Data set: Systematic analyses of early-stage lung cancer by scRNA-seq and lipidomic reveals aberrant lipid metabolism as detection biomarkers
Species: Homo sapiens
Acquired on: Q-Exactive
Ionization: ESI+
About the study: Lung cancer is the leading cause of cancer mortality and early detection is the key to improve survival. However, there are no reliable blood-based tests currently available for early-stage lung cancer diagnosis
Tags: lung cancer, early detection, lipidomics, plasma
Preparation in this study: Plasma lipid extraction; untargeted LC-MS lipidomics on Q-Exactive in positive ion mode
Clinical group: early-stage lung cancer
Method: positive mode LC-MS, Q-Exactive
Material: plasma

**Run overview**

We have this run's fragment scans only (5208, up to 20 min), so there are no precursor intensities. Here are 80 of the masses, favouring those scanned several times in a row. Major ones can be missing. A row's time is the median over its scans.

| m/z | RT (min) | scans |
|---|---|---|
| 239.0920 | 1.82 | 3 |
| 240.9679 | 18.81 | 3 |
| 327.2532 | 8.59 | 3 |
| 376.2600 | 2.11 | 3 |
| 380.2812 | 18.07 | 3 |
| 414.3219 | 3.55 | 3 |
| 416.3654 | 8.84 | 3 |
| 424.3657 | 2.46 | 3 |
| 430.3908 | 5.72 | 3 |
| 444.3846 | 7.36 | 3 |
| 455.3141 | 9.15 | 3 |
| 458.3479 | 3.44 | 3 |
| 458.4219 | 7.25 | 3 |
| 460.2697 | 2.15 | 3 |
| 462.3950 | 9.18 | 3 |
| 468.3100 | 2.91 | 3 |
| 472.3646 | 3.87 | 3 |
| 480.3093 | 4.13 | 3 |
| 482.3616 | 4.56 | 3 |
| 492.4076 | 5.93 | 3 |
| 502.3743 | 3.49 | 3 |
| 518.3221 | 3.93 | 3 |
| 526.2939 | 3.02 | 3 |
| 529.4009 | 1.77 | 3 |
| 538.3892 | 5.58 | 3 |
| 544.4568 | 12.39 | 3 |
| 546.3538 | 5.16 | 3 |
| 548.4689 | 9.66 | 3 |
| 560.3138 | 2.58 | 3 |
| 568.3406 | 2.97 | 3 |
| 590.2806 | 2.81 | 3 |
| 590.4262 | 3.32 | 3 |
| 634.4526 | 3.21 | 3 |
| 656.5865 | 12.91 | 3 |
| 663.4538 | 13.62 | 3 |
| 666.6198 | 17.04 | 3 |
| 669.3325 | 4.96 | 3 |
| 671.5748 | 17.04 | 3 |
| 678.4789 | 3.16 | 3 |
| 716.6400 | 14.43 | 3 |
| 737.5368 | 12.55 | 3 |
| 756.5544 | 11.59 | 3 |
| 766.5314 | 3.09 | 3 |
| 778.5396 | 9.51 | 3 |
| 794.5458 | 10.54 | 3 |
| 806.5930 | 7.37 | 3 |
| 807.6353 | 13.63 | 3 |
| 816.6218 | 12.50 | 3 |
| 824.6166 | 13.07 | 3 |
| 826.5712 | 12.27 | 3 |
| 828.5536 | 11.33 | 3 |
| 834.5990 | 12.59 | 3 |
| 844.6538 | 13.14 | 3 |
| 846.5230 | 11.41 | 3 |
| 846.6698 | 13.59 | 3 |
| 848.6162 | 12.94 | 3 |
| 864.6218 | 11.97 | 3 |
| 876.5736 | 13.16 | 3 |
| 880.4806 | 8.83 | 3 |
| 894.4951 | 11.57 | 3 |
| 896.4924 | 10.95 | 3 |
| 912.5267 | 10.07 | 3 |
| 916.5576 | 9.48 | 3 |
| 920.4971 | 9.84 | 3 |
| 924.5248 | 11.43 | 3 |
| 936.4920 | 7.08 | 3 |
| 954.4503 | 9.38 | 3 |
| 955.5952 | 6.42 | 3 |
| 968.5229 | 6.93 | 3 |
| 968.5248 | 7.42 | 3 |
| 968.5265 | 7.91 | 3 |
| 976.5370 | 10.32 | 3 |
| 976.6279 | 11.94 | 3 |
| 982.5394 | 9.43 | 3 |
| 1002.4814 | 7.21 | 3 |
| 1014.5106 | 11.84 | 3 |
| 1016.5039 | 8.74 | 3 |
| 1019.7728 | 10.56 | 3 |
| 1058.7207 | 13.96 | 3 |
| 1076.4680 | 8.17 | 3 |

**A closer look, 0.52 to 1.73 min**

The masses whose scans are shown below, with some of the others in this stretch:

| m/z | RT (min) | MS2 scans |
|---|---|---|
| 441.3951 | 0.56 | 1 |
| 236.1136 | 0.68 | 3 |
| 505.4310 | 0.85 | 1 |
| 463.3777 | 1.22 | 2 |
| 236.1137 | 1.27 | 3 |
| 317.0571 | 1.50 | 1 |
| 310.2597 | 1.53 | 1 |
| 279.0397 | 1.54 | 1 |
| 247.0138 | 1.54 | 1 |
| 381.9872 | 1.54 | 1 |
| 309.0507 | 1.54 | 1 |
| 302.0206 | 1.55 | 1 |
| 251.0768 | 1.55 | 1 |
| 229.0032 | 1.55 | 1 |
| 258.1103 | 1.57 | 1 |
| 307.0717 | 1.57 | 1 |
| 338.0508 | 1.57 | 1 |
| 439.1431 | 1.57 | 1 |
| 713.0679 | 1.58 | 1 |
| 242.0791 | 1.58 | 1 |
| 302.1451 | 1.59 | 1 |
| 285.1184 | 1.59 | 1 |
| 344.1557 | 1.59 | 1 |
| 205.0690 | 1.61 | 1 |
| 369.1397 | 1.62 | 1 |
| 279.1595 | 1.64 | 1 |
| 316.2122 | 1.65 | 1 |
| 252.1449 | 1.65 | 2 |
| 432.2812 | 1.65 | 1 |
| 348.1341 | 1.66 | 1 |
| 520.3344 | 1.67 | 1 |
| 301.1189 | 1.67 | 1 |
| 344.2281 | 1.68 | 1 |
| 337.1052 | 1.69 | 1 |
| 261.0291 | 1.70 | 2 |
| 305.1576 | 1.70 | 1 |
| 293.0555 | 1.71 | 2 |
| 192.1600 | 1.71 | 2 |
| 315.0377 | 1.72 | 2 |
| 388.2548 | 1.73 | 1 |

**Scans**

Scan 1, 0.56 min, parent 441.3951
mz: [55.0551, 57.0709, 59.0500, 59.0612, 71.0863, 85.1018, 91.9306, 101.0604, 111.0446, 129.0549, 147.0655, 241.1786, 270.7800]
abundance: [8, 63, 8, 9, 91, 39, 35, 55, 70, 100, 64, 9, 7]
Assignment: Ion C27H53O4+, likely [M+H]+ of C27H52O4; structure open. (p = 0.87).
Assigned peaks:
147.0655: C6H11O4+
129.0549: C6H9O3+
111.0446: C6H7O2+
101.0604: C5H9O2+
85.1018: C6H13+
71.0863: C5H11+
59.0500: C3H7O+
57.0709: C4H9+
55.0551: C4H7+
Ranked candidates for C27H52O4 [M+H]+:
CCCCCCCCCCCCCOC(=O)CCCCC(=O)OCCCCCCCC (in silico), p=0.14
not listed, p=0.86

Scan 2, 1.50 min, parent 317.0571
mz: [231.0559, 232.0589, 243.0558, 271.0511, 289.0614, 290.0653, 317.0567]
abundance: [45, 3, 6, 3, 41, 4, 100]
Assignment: Formula candidates: C9H19O8P2+ 0.14.

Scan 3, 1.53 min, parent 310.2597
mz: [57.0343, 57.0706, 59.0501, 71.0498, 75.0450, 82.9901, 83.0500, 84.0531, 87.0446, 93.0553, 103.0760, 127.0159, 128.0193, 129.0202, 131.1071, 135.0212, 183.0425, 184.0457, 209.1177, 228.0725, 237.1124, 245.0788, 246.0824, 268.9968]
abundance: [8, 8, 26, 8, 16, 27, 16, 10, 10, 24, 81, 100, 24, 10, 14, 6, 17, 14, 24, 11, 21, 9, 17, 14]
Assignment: Ion formula C15H36NO5+; adduct and structure open. A better scan would help confirm this. Much of the strong signal is not assigned to this ion.

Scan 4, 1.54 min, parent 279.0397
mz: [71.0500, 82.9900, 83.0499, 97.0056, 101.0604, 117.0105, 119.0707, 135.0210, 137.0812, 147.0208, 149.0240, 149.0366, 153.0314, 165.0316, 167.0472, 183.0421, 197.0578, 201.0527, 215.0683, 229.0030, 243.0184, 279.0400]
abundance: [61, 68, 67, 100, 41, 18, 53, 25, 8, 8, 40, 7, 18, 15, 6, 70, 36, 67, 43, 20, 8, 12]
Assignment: Tentative composition C8H17KO6P+. Another ion of the same compound would help confirm this. (p = 0.88).
Assigned peaks:
279.0400: C8H17KO6P+ precursor
243.0184: C8H13KO4P+ loss of 2 H2O
229.0030: C7H11KO4P+
119.0707: C5H11O3+
101.0604: C5H9O2+
83.0499: C5H7O+
71.0500: C4H7O+

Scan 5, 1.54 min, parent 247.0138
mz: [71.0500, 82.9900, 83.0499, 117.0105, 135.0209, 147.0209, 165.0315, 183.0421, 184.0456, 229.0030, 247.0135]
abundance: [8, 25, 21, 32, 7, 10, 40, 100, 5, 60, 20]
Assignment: Ion C5H13O7P2+, likely [M+H]+ of C5H12O7P2; structure open. (p = 0.90).
Assigned peaks:
247.0135: C5H13O7P2+ precursor
229.0030: C5H11O6P2+ loss of H2O
165.0315: C5H10O4P+ loss of H3O3P
147.0209: C5H8O3P+
135.0209: C4H8O3P+
83.0499: C5H7O+
82.9900: H4O3P+
71.0500: C4H7O+

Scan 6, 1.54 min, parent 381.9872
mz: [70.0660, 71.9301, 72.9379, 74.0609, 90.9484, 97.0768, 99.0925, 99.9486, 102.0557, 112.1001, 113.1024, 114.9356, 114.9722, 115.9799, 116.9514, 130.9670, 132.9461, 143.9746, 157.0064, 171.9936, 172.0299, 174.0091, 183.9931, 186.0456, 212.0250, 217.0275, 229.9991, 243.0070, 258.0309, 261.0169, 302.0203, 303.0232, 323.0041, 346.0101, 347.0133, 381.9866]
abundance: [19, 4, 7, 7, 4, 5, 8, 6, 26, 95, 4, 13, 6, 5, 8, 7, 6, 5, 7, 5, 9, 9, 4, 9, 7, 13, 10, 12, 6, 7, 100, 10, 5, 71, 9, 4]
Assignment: Reads as iron adduct ion (FeC13H12NO9+). (p = 0.62)

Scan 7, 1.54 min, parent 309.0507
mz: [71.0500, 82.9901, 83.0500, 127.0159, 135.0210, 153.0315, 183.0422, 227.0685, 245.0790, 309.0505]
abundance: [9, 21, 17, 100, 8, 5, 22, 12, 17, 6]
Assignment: Tentative composition C7H19O9P2+. (p = 0.58).
Assigned peaks:
309.0505: C7H19O9P2+ precursor
227.0685: C7H16O6P+ loss of H3O3P
183.0422: C5H12O5P+
153.0315: C4H10O4P+
135.0210: C4H8O3P+
127.0159: C2H8O4P+
83.0500: C5H7O+
82.9901: H4O3P+
71.0500: C4H7O+
Ranked candidates for C7H18O9P2 [M+H]+:
COP(=O)(OC)OCC(CO)(CO)COP(O)O (in silico), p=0.14
not listed, p=0.86

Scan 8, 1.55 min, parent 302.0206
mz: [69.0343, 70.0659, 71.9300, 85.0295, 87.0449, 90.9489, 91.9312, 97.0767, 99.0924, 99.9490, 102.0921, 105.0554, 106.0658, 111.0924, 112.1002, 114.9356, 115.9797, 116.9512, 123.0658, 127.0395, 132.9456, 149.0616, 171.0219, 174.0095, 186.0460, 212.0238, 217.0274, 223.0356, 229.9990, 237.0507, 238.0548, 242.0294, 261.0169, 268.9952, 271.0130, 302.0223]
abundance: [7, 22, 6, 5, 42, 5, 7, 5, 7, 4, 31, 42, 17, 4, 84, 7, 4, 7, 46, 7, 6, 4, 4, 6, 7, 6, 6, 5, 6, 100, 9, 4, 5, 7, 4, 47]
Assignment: By mass alone: 105.0554 C4H9O3+, 99.0924 C5H11N2+, 87.0449 C4H7O2+, 70.0659 C4H8N+.

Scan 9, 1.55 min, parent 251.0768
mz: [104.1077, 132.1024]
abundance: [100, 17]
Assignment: Tentative composition C9H15O8+. A better scan would help confirm this. Much of the strong signal is not assigned to this ion.

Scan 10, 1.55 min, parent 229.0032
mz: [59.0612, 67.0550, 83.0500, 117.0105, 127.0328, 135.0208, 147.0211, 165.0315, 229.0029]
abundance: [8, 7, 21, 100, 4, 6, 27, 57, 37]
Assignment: Elutes with scan 5, and together they fit one molecule, C5H12O7P2, as [M+H]+ there and [M+H-H2O]+ here. Going by this scan only: Formula candidates: C5H11O6P2+ 0.27.

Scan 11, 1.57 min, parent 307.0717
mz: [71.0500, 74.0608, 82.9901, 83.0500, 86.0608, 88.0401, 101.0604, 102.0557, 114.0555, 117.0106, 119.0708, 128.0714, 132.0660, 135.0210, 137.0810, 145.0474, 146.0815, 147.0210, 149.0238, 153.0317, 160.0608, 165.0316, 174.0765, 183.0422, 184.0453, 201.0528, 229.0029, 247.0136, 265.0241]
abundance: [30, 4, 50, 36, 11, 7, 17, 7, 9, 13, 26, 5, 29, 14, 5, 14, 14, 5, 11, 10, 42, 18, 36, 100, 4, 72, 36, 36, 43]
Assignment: By mass alone: 146.0815 C6H12NO3+, 132.0660 C5H10NO3+, 119.0708 C5H11O3+, 114.0555 C5H8NO2+, 102.0557 C4H8NO2+, 88.0401 C3H6NO2+, 86.0608 C4H8NO+.

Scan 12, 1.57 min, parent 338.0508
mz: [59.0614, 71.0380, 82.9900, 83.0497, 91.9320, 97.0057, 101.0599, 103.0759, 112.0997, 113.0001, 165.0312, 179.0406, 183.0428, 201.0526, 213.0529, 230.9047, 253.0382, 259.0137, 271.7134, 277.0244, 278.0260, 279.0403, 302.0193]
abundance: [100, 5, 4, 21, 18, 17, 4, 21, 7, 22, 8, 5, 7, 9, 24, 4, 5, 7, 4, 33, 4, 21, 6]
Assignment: Likely metal adduct ion. (p = 0.68)

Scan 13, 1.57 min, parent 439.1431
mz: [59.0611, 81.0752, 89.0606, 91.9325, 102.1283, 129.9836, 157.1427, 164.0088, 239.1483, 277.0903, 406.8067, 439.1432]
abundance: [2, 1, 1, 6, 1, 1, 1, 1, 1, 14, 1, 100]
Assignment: Neutral losses: C6H10O5 to 277.0903. By mass alone: 102.1283 C6H16N+, 89.0606 C4H9O2+, 59.0611 C2H7N2+.

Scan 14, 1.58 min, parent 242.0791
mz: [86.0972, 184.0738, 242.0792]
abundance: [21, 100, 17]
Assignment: Formula candidates: C7H17NO6P+ 0.58. If C7H17NO6P+: fragments: 184.0738 C5H15NO4P+, 86.0972 C5H12N+.

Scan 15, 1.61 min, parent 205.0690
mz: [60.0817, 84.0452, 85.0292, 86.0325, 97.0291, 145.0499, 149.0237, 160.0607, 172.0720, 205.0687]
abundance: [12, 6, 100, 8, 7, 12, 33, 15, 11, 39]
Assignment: Likely Mannitol, OCC(O)C(O)C(O)C(O)CO or a close isomer (C6H14O6, [M+Na]+). A better scan would help confirm this. (p = 0.87).
Assigned peaks:
205.0687: C6H14NaO6+ precursor
145.0499: C6H9O4+
97.0291: C5H5O2+
85.0292: C4H5O2+

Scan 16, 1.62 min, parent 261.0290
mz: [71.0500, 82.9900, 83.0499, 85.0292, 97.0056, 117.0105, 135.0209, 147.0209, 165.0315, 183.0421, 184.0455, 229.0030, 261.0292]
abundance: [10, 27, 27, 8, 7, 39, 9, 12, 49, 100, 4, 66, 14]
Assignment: Reads as calcium adduct ion (CaC8H13O7+). (p = 0.67)

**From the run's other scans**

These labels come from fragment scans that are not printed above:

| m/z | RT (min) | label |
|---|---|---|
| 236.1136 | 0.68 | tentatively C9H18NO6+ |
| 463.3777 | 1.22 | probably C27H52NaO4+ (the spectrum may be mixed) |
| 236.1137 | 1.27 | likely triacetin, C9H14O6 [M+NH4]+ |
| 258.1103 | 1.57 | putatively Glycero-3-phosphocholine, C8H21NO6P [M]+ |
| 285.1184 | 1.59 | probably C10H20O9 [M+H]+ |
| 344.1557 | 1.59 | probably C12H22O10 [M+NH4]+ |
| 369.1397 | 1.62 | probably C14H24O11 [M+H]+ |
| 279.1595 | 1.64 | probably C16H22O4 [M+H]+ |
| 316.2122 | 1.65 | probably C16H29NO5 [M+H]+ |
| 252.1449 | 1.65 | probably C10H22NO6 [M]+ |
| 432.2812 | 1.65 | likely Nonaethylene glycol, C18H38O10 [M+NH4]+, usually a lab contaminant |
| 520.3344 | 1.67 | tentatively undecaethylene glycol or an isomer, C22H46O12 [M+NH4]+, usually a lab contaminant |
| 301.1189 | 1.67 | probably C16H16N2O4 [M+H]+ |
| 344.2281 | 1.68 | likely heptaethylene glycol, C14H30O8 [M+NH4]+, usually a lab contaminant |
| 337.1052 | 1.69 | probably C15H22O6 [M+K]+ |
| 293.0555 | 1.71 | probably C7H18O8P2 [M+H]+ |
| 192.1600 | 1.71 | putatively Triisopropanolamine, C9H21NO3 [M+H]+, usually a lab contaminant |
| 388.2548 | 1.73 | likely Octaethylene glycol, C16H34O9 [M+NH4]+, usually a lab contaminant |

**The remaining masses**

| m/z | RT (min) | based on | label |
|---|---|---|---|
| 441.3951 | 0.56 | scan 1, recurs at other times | probably C27H52O4 [M+H]+ (perhaps background, or a peak's tail) |
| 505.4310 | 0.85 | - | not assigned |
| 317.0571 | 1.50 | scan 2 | not assigned |
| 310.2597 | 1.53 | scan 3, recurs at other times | probably C15H36NO5+ (the spectrum may be mixed) (perhaps background, or a peak's tail) |
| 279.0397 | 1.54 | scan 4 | tentatively C8H17KO6P+ |
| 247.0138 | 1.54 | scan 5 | probably C5H12O7P2 [M+H]+ |
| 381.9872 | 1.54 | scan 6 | probably an iron adduct ion |
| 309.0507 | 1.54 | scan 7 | tentatively C7H19O9P2+ |
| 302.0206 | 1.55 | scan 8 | not assigned |
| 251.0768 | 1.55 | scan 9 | tentatively C9H15O8+ (the spectrum may be mixed) |
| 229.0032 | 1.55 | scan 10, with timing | probably [M+H-H2O]+ of the molecule that gives 247.0138 (C5H12O7P2) |
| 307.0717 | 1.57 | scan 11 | not assigned |
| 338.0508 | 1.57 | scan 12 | probably a metal adduct ion |
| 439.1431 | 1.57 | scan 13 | not assigned |
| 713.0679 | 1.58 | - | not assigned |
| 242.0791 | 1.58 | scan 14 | not assigned |
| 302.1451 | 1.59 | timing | probably [M+NH4]+ of the molecule that gives 285.1184 (C10H20O9) |
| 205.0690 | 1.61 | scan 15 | likely Mannitol or an isomer, C6H14O6 [M+Na]+ |
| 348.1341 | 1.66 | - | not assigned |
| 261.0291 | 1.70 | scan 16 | probably a calcium adduct ion |
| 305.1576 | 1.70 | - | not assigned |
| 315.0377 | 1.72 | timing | probably [M+Na]+ of the molecule that gives 293.0555 (C7H18O8P2) |

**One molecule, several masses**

- At 1.54 min, 2 masses probably come from one molecule, C5H12O7P2: 247.0138 [M+H]+ and 229.0032 [M+H-H2O]+.
- At 1.59 min, 2 masses probably come from one molecule, C10H20O9: 285.1184 [M+H]+ and 302.1451 [M+NH4]+.
- At 1.71 min, 2 masses probably come from one molecule, C7H18O8P2: 293.0555 [M+H]+ and 315.0377 [M+Na]+.